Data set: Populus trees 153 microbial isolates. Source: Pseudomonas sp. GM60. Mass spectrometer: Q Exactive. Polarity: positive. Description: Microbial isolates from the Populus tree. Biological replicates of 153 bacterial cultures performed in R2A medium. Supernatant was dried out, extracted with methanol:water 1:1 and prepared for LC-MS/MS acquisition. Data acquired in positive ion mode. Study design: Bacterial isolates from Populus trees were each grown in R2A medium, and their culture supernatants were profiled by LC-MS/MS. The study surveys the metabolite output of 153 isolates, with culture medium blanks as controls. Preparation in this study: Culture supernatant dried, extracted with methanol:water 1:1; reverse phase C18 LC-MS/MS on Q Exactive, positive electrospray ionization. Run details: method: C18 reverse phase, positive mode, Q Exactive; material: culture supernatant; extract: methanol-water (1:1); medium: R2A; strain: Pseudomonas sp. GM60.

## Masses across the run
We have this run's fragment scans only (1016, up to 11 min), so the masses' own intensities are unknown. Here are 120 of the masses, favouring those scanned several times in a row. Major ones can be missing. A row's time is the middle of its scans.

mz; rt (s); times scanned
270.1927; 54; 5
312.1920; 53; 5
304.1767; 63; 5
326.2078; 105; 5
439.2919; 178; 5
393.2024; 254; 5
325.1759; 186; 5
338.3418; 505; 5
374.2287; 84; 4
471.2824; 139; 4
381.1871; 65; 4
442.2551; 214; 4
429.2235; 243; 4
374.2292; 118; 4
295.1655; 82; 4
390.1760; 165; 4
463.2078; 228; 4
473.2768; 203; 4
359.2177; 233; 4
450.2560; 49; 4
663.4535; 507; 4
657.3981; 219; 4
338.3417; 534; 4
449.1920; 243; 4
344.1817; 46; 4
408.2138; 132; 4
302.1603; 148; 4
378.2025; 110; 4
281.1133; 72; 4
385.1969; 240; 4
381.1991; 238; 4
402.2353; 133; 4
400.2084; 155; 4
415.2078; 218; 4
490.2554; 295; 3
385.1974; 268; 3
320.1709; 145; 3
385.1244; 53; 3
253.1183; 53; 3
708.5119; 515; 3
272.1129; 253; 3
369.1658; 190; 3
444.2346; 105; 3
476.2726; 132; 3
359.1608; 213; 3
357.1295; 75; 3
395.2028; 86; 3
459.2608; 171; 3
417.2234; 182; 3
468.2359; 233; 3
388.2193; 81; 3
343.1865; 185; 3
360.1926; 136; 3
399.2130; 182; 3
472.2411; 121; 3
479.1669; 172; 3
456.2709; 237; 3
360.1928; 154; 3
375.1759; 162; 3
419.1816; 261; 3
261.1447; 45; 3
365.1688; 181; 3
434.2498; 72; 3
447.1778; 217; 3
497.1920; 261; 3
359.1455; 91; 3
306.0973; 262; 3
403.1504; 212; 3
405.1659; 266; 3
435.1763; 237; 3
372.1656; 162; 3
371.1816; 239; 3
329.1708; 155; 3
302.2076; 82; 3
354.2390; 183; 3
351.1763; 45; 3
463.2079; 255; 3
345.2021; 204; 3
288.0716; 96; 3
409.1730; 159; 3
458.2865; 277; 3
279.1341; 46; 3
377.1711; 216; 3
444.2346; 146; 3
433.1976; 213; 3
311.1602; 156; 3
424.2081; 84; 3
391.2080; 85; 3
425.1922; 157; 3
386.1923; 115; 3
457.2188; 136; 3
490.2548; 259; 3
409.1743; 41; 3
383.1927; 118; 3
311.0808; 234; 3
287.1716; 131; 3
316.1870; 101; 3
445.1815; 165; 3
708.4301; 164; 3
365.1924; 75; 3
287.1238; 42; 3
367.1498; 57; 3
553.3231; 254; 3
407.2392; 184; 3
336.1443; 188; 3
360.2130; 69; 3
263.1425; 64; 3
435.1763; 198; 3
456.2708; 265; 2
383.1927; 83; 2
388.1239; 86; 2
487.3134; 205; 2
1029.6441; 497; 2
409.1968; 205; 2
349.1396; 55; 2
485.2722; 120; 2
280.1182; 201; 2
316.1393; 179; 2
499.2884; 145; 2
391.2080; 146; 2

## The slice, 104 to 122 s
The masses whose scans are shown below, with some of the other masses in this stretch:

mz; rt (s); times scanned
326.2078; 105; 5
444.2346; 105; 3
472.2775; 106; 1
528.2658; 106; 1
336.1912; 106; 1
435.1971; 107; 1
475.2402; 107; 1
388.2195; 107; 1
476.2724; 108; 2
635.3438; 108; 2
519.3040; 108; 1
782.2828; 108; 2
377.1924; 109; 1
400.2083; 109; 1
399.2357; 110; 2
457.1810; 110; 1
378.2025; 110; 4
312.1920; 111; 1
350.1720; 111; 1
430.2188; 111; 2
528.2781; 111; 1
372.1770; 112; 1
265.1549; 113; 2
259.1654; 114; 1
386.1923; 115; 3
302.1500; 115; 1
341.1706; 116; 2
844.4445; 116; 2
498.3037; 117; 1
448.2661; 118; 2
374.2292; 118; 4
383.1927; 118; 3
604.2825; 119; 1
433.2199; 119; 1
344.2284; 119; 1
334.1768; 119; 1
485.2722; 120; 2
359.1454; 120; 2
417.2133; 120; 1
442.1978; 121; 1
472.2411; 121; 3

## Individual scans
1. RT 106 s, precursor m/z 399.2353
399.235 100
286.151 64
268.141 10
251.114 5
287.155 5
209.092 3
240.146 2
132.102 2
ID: C17H31N6O5+; most likely C17H30N6O5 as [M+H]+. No structure assigned. Estimated probability 0.97.
Peak assignments: m/z 399.235 C17H31N6O5+ (precursor); m/z 286.151 C11H20N5O4+; m/z 268.141 C11H18N5O3+; m/z 251.114 C11H15N4O3+; m/z 209.092 C10H13N2O3+

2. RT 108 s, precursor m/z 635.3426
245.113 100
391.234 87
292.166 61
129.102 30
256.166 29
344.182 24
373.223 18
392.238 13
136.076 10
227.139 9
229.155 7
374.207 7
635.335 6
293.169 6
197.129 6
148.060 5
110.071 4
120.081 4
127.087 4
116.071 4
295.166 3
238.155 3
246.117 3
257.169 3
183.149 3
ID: C30H47N6O9+; most likely C30H46N6O9 as [M+H]+. No structure assigned. Estimated probability 0.98.
Peak assignments: m/z 635.335 C30H47N6O9+ (precursor); m/z 374.207 C20H28N3O4+; m/z 344.182 C15H26N3O6+; m/z 292.166 C15H22N3O3+; m/z 256.166 C12H22N3O3+; m/z 245.113 C10H17N2O5+; m/z 229.155 C11H21N2O3+; m/z 227.139 C11H19N2O3+; m/z 197.129 C10H17N2O2+; m/z 148.060 C5H10NO4+; m/z 136.076 C8H10NO+; m/z 110.071 C5H8N3+
Structure candidates for C30H46N6O9 [M+H]+, most likely first: CC(C)C(NC(=O)C(CCCCN)NC(=O)C(N)Cc1ccc(O)cc1)C(=O)N1CCCC1C(=O)NC(CCC(=O)O)C(=O)O (in silico) (0.16); not listed (0.84)

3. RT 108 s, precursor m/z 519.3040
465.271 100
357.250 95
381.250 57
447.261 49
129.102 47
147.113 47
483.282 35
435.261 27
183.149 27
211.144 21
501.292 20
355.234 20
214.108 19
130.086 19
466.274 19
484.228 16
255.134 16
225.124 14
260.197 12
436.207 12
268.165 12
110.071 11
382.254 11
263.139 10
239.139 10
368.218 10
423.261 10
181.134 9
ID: C23H43N4O9+; most likely C23H42N4O9 as [M+H]+. No structure assigned. Estimated probability 0.90.
Peak assignments: m/z 501.292 C23H41N4O8+; m/z 483.282 C23H39N4O7+; m/z 465.271 C23H37N4O6+; m/z 423.261 C21H35N4O5+; m/z 368.218 C18H30N3O5+; m/z 357.250 C17H33N4O4+; m/z 268.165 C13H22N3O3+; m/z 263.139 C14H19N2O3+; m/z 260.197 C12H26N3O3+; m/z 255.134 C12H19N2O4+; m/z 239.139 C12H19N2O3+; m/z 225.124 C11H17N2O3+; m/z 214.108 C10H16NO4+; m/z 211.144 C11H19N2O2+; m/z 183.149 C10H19N2O+; m/z 181.134 C10H17N2O+; m/z 147.113 C6H15N2O2+; m/z 130.086 C6H12NO2+; m/z 110.071 C5H8N3+

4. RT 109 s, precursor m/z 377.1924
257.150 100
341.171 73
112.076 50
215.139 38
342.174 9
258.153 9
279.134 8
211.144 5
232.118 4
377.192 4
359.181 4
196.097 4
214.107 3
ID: C16H29N2O8+; most likely C16H28N2O8 as [M+H]+. No structure assigned. Estimated probability 0.77.
Peak assignments: m/z 377.192 C16H29N2O8+ (precursor); m/z 359.181 C16H27N2O7+; m/z 341.171 C16H25N2O6+; m/z 279.134 C14H19N2O4+; m/z 257.150 C12H21N2O4+; m/z 232.118 C10H18NO5+; m/z 215.139 C10H19N2O3+; m/z 211.144 C11H19N2O2+; m/z 196.097 C10H14NO3+; m/z 112.076 C6H10NO+

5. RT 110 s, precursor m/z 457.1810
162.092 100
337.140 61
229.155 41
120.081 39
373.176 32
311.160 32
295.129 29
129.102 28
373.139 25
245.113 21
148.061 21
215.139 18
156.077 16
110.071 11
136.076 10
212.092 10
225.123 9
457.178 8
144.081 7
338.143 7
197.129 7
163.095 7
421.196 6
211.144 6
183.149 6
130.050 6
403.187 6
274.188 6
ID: Ion formula probably C20H29N2O10+. Estimated probability 0.75.
Peak assignments: m/z 457.178 C20H29N2O10+ (precursor); m/z 373.139 C19H21N2O6+; m/z 337.140 C16H21N2O6+; m/z 311.160 C15H23N2O5+; m/z 295.129 C14H19N2O5+; m/z 245.113 C10H17N2O5+; m/z 229.155 C11H21N2O3+; m/z 225.123 C11H17N2O3+; m/z 215.139 C10H19N2O3+; m/z 212.092 C10H14NO4+; m/z 211.144 C11H19N2O2+; m/z 197.129 C10H17N2O2+; m/z 183.149 C10H19N2O+; m/z 162.092 C10H12NO+; m/z 148.061 C5H10NO4+; m/z 144.081 C10H10N+; m/z 136.076 C8H10NO+; m/z 130.050 C5H8NO3+

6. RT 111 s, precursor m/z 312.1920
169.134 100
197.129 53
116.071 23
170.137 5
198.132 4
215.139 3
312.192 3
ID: Tentatively Pro-Val-Pro, CC(C)C(NC(=O)C1CCCN1)C(=O)N1CCCC1C(=O)O or a related isomer (C15H25N3O4, [M+H]+). Estimated probability 0.52. Likely class: Carboxylic acids and derivatives.
Peak assignments: m/z 312.192 C15H26N3O4+ (precursor); m/z 197.129 C10H17N2O2+; m/z 169.134 C9H17N2O+; m/z 116.071 C5H10NO2+
Structure candidates for C15H25N3O4 [M+H]+, most likely first: Pro-Val-Pro, CC(C)C(NC(=O)C1CCCN1)C(=O)N1CCCC1C(=O)O (0.30); Val-pro-pro, CC(C)C(N)C(=O)N1CCCC1C(=O)N1CCCC1C(=O)O (0.11); not listed (0.59)

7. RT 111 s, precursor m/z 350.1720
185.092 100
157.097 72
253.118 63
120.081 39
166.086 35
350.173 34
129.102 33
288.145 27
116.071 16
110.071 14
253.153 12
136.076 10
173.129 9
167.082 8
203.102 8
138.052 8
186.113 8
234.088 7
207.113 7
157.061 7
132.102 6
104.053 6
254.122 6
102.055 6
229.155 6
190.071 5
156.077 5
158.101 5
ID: Tentatively Pro-Ser-Phe, O=C(O)C(Cc1ccccc1)NC(=O)C(CO)NC(=O)C1CCCN1 or a related isomer (C17H23N3O5, [M+H]+). Estimated probability 0.51. Likely class: Polypeptides.
Peak assignments: m/z 350.173 C17H24N3O5+ (precursor); m/z 253.118 C12H17N2O4+; m/z 234.088 C11H12N3O3+; m/z 229.155 C11H21N2O3+; m/z 207.113 C11H15N2O2+; m/z 203.102 C8H15N2O4+; m/z 190.071 C7H12NO5+; m/z 186.113 C9H16NO3+; m/z 185.092 C8H13N2O3+; m/z 173.129 C8H17N2O2+; m/z 167.082 C8H11N2O2+; m/z 166.086 C9H12NO2+; m/z 157.097 C7H13N2O2+; m/z 157.061 C6H9N2O3+; m/z 156.077 C6H10N3O2+; m/z 136.076 C8H10NO+; m/z 132.102 C6H14NO2+; m/z 116.071 C5H10NO2+; m/z 110.071 C5H8N3+; m/z 102.055 C4H8NO2+
Structure candidates for C17H23N3O5 [M+H]+, most likely first: Pro-Ser-Phe, O=C(O)C(Cc1ccccc1)NC(=O)C(CO)NC(=O)C1CCCN1 (0.35); not listed (0.65)

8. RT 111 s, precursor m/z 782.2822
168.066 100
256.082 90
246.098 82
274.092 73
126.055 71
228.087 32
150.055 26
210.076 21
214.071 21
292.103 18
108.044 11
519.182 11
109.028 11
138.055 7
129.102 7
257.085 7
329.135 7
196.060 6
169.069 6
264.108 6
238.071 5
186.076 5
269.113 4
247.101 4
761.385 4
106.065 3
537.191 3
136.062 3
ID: By mass alone: 168.066 C8H10NO3+, 138.055 C7H8NO2+, 126.055 C6H8NO2+, 109.028 C6H5O2+, 108.044 C6H6NO+.

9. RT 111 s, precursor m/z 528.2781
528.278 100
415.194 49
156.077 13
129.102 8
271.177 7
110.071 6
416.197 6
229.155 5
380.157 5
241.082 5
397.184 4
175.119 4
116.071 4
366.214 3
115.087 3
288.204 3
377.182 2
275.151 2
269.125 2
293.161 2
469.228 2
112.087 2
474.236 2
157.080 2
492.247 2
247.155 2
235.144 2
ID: Ion formula probably C22H38N7O8+. A better scan would help confirm this. Estimated probability 0.86.
Peak assignments: m/z 528.278 C22H38N7O8+ (precursor); m/z 415.194 C16H27N6O7+; m/z 397.184 C16H25N6O6+; m/z 380.157 C16H22N5O6+; m/z 377.182 C18H25N4O5+; m/z 288.204 C12H26N5O3+; m/z 275.151 C14H19N4O2+; m/z 271.177 C12H23N4O3+; m/z 269.125 C11H17N4O4+; m/z 241.082 C10H13N2O5+; m/z 229.155 C11H21N2O3+; m/z 175.119 C6H15N4O2+; m/z 156.077 C6H10N3O2+; m/z 116.071 C5H10NO2+; m/z 115.087 C5H11N2O+; m/z 110.071 C5H8N3+

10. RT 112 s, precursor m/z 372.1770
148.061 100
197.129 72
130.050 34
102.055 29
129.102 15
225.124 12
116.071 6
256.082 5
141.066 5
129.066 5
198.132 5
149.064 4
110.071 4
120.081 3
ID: C16H26N3O7+; most likely C16H25N3O7 as [M+H]+. No structure assigned. Estimated probability 0.89. Likely class: Polypeptides.
Peak assignments: m/z 256.082 C11H14NO6+; m/z 225.124 C11H17N2O3+; m/z 197.129 C10H17N2O2+; m/z 148.061 C5H10NO4+; m/z 141.066 C6H9N2O2+; m/z 130.050 C5H8NO3+; m/z 129.066 C5H9N2O2+; m/z 116.071 C5H10NO2+; m/z 102.055 C4H8NO2+
Structure candidates for C16H25N3O7 [M+H]+, most likely first: CC(C)CC(NC(=O)C1CCC(=O)N1)C(=O)NC(CCC(=O)O)C(=O)O (in silico) (0.11); CCC(C)C(NC(=O)C1CCC(=O)N1)C(=O)NC(CCC(=O)O)C(=O)O (in silico) (0.03); not listed (0.86)

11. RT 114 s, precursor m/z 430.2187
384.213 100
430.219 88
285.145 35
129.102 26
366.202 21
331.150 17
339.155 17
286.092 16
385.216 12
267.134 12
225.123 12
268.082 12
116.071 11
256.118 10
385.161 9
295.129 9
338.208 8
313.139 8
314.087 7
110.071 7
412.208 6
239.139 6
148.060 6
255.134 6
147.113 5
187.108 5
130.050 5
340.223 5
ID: C19H32N3O8+; most likely C19H31N3O8 as [M+H]+. No structure assigned. Estimated probability 0.95.
Peak assignments: m/z 430.219 C19H32N3O8+ (precursor); m/z 412.208 C19H30N3O7+; m/z 385.161 C17H25N2O8+; m/z 384.213 C18H30N3O6+; m/z 366.202 C18H28N3O5+; m/z 340.223 C17H30N3O4+; m/z 339.155 C16H23N2O6+; m/z 338.208 C17H28N3O4+; m/z 331.150 C14H23N2O7+; m/z 314.087 C13H16NO8+; m/z 313.139 C14H21N2O6+; m/z 295.129 C14H19N2O5+; m/z 286.092 C12H16NO7+; m/z 285.145 C13H21N2O5+; m/z 268.082 C12H14NO6+; m/z 267.134 C13H19N2O4+; m/z 256.118 C12H18NO5+; m/z 255.134 C12H19N2O4+; m/z 239.139 C12H19N2O3+; m/z 225.123 C11H17N2O3+; m/z 187.108 C8H15N2O3+; m/z 148.060 C5H10NO4+; m/z 147.113 C6H15N2O2+; m/z 130.050 C5H8NO3+; m/z 116.071 C5H10NO2+; m/z 110.071 C5H8N3+

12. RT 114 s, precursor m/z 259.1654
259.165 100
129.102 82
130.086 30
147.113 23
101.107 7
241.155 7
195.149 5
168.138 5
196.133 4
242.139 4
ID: C12H23N2O4+; most likely C12H22N2O4 as [M+H]+. No structure assigned. Estimated probability 0.95.
Peak assignments: m/z 259.165 C12H23N2O4+ (precursor); m/z 242.139 C12H20NO4+; m/z 241.155 C12H21N2O3+; m/z 196.133 C11H18NO2+; m/z 195.149 C11H19N2O+; m/z 168.138 C10H18NO+; m/z 147.113 C6H15N2O2+; m/z 130.086 C6H12NO2+; m/z 101.107 C5H13N2+

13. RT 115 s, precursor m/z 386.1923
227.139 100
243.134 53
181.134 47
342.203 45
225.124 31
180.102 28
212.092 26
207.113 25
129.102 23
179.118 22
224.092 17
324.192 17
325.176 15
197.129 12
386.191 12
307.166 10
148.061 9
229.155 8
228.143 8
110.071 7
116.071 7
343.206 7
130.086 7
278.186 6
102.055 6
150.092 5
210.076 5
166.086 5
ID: C17H28N3O7+; most likely C17H27N3O7 as [M+H]+. No structure assigned. Estimated probability 0.90.
Peak assignments: m/z 386.191 C17H28N3O7+ (precursor); m/z 342.203 C16H28N3O5+; m/z 325.176 C16H25N2O5+; m/z 324.192 C16H26N3O4+; m/z 307.166 C16H23N2O4+; m/z 278.186 C15H24N3O2+; m/z 243.134 C11H19N2O4+; m/z 229.155 C11H21N2O3+; m/z 227.139 C11H19N2O3+; m/z 225.124 C11H17N2O3+; m/z 224.092 C11H14NO4+; m/z 212.092 C10H14NO4+; m/z 210.076 C10H12NO4+; m/z 207.113 C11H15N2O2+; m/z 197.129 C10H17N2O2+; m/z 181.134 C10H17N2O+; m/z 180.102 C10H14NO2+; m/z 179.118 C10H15N2O+; m/z 166.086 C9H12NO2+; m/z 150.092 C9H12NO+; m/z 148.061 C5H10NO4+; m/z 130.086 C6H12NO2+; m/z 116.071 C5H10NO2+; m/z 110.071 C5H8N3+; m/z 102.055 C4H8NO2+

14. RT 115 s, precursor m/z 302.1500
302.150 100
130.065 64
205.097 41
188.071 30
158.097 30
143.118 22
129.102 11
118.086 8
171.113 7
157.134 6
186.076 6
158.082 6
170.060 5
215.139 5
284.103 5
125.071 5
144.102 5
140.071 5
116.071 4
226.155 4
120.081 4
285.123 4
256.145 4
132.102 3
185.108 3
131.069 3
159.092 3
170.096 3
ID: C16H20N3O3+; most likely C16H19N3O3 as [M+H]+. No structure assigned. Estimated probability 0.96.
Peak assignments: m/z 302.150 C16H20N3O3+ (precursor); m/z 285.123 C16H17N2O3+; m/z 256.145 C15H18N3O+; m/z 205.097 C11H13N2O2+; m/z 188.071 C11H10NO2+; m/z 185.108 C12H13N2+; m/z 171.113 C8H15N2O2+; m/z 170.096 C12H12N+; m/z 170.060 C11H8NO+; m/z 159.092 C10H11N2+; m/z 158.097 C11H12N+; m/z 158.082 C7H12NO3+; m/z 144.102 C7H14NO2+; m/z 143.118 C7H15N2O+; m/z 140.071 C7H10NO2+; m/z 132.102 C6H14NO2+; m/z 130.065 C9H8N+; m/z 125.071 C6H9N2O+; m/z 118.086 C5H12NO2+; m/z 116.071 C5H10NO2+
Structure candidates for C16H19N3O3 [M+H]+, most likely first: CC(NC(=O)C1Cc2c([nH]c3ccccc23)C(C)N1)C(=O)O (in silico) (0.07); prolyltryptophan, O=C(O)C(Cc1c[nH]c2ccccc12)NC(=O)C1CCCN1 (0.06); not listed (0.87)

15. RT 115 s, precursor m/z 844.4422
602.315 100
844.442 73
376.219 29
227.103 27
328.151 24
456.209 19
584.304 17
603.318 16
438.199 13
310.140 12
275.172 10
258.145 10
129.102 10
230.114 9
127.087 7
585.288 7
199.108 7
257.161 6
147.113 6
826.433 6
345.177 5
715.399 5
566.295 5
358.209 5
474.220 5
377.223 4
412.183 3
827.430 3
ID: Ion formula probably C36H62N9O14+. Estimated probability 0.68.
Peak assignments: m/z 844.442 C36H62N9O14+ (precursor); m/z 826.433 C36H60N9O13+; m/z 715.399 C31H55N8O11+; m/z 328.151 C14H22N3O6+; m/z 310.140 C14H20N3O5+; m/z 275.172 C11H23N4O4+; m/z 258.145 C11H20N3O4+; m/z 257.161 C11H21N4O3+; m/z 230.114 C9H16N3O4+; m/z 227.103 C10H15N2O4+; m/z 199.108 C9H15N2O3+; m/z 147.113 C6H15N2O2+; m/z 127.087 C6H11N2O+

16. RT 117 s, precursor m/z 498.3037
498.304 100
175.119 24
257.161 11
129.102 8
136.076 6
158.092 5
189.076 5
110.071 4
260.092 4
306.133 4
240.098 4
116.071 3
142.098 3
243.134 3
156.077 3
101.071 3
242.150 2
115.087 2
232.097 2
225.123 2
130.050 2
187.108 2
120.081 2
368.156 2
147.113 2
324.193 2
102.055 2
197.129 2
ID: Ion formula probably C22H40N7O6+. Another ion of the same compound would help confirm this. Estimated probability 0.68.
Peak assignments: m/z 498.304 C22H40N7O6+ (precursor); m/z 368.156 C15H22N5O6+; m/z 324.193 C16H26N3O4+; m/z 306.133 C16H20NO5+; m/z 260.092 C14H14NO4+; m/z 257.161 C11H21N4O3+; m/z 243.134 C11H19N2O4+; m/z 242.150 C11H20N3O3+; m/z 240.098 C10H14N3O4+; m/z 232.097 C13H14NO3+; m/z 225.123 C11H17N2O3+; m/z 197.129 C10H17N2O2+; m/z 189.076 C8H13O5+; m/z 187.108 C8H15N2O3+; m/z 175.119 C6H15N4O2+; m/z 158.092 C6H12N3O2+; m/z 156.077 C6H10N3O2+; m/z 147.113 C6H15N2O2+; m/z 142.098 C6H12N3O+; m/z 136.076 C8H10NO+; m/z 130.050 C5H8NO3+; m/z 116.071 C5H10NO2+; m/z 115.087 C5H11N2O+; m/z 110.071 C5H8N3+; m/z 102.055 C4H8NO2+; m/z 101.071 C4H9N2O+

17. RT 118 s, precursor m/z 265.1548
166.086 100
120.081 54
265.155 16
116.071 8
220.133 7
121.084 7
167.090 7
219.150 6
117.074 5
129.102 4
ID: C14H21N2O3+; most likely C14H20N2O3 as [M+H]+. No structure assigned. Estimated probability 0.99.
Peak assignments: m/z 265.155 C14H21N2O3+ (precursor); m/z 220.133 C13H18NO2+; m/z 219.150 C13H19N2O+; m/z 166.086 C9H12NO2+; m/z 116.071 C5H10NO2+

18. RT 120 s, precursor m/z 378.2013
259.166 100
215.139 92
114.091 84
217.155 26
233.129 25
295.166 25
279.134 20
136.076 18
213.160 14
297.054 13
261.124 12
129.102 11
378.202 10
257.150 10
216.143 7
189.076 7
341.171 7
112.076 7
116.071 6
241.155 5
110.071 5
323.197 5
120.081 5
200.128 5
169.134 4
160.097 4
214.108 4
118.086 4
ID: Tentatively Tyr-Pro-Val, CC(C)C(NC(=O)C1CCCN1C(=O)C(N)Cc1ccc(O)cc1)C(=O)O or a related isomer (C19H27N3O5, [M+H]+). Estimated probability 0.50.
Peak assignments: m/z 378.202 C19H28N3O5+ (precursor); m/z 323.197 C17H27N2O4+; m/z 295.166 C15H23N2O4+; m/z 279.134 C14H19N2O4+; m/z 261.124 C14H17N2O3+; m/z 259.166 C12H23N2O4+; m/z 257.150 C12H21N2O4+; m/z 241.155 C12H21N2O3+; m/z 233.129 C13H17N2O2+; m/z 217.155 C10H21N2O3+; m/z 215.139 C10H19N2O3+; m/z 214.108 C10H16NO4+; m/z 213.160 C11H21N2O2+; m/z 200.128 C10H18NO3+; m/z 189.076 C8H13O5+; m/z 169.134 C9H17N2O+; m/z 160.097 C7H14NO3+; m/z 136.076 C8H10NO+; m/z 116.071 C5H10NO2+; m/z 114.091 C6H12NO+; m/z 112.076 C6H10NO+; m/z 110.071 C5H8N3+

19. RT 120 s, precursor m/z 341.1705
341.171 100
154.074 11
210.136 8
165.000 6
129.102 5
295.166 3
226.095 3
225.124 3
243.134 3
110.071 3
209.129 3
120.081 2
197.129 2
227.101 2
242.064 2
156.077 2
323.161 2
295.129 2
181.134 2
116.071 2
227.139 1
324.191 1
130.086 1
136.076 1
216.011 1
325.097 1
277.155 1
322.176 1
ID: C16H25N2O6+; most likely C16H24N2O6 as [M+H]+. No structure assigned. Estimated probability 0.78.
Peak assignments: m/z 341.171 C16H25N2O6+ (precursor); m/z 323.161 C16H23N2O5+; m/z 295.166 C15H23N2O4+; m/z 295.129 C14H19N2O5+; m/z 277.155 C15H21N2O3+; m/z 243.134 C11H19N2O4+; m/z 227.139 C11H19N2O3+; m/z 226.095 C10H14N2O4+•; m/z 225.124 C11H17N2O3+; m/z 210.136 C11H18N2O2+•; m/z 209.129 C11H17N2O2+; m/z 197.129 C10H17N2O2+; m/z 181.134 C10H17N2O+; m/z 154.074 C7H10N2O2+•; m/z 136.076 C8H10NO+; m/z 130.086 C6H12NO2+; m/z 116.071 C5H10NO2+

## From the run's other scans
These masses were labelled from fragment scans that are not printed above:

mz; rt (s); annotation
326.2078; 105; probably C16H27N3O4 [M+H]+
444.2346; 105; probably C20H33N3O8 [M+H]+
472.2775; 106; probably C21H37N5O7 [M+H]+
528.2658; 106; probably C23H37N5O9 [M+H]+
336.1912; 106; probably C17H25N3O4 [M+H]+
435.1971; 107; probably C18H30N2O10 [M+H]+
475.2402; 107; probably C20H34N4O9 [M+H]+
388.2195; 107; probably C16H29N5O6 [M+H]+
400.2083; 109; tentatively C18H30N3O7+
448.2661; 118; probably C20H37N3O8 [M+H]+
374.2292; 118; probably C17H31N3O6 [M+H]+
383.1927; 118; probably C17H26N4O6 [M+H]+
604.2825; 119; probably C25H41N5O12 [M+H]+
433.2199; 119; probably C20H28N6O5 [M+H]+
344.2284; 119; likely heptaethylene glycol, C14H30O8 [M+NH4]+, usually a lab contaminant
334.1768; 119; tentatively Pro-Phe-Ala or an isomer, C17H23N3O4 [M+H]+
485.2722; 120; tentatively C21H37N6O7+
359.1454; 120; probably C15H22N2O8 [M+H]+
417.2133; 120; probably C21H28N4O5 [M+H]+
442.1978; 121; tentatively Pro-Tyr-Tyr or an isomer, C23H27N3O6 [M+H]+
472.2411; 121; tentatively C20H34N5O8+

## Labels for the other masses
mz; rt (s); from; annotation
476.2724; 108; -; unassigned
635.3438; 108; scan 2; probably C30H46N6O9 [M+H]+
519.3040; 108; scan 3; probably C23H42N4O9 [M+H]+
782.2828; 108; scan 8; unassigned
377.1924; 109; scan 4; probably C16H28N2O8 [M+H]+
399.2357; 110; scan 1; probably C17H30N6O5 [M+H]+
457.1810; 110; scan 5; tentatively C20H29N2O10+
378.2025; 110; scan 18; tentatively Tyr-Pro-Val or an isomer, C19H27N3O5 [M+H]+
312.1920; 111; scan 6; tentatively Pro-Val-Pro or an isomer, C15H25N3O4 [M+H]+
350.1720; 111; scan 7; tentatively Pro-Ser-Phe or an isomer, C17H23N3O5 [M+H]+
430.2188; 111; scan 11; probably C19H31N3O8 [M+H]+
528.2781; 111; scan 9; tentatively C22H38N7O8+
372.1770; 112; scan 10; probably C16H25N3O7 [M+H]+
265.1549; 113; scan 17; probably C14H20N2O3 [M+H]+
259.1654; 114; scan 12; probably C12H22N2O4 [M+H]+
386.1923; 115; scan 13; probably C17H27N3O7 [M+H]+
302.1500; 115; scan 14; probably C16H19N3O3 [M+H]+
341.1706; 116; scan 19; probably C16H24N2O6 [M+H]+
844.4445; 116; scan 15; tentatively C36H62N9O14+
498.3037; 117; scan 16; tentatively C22H40N7O6+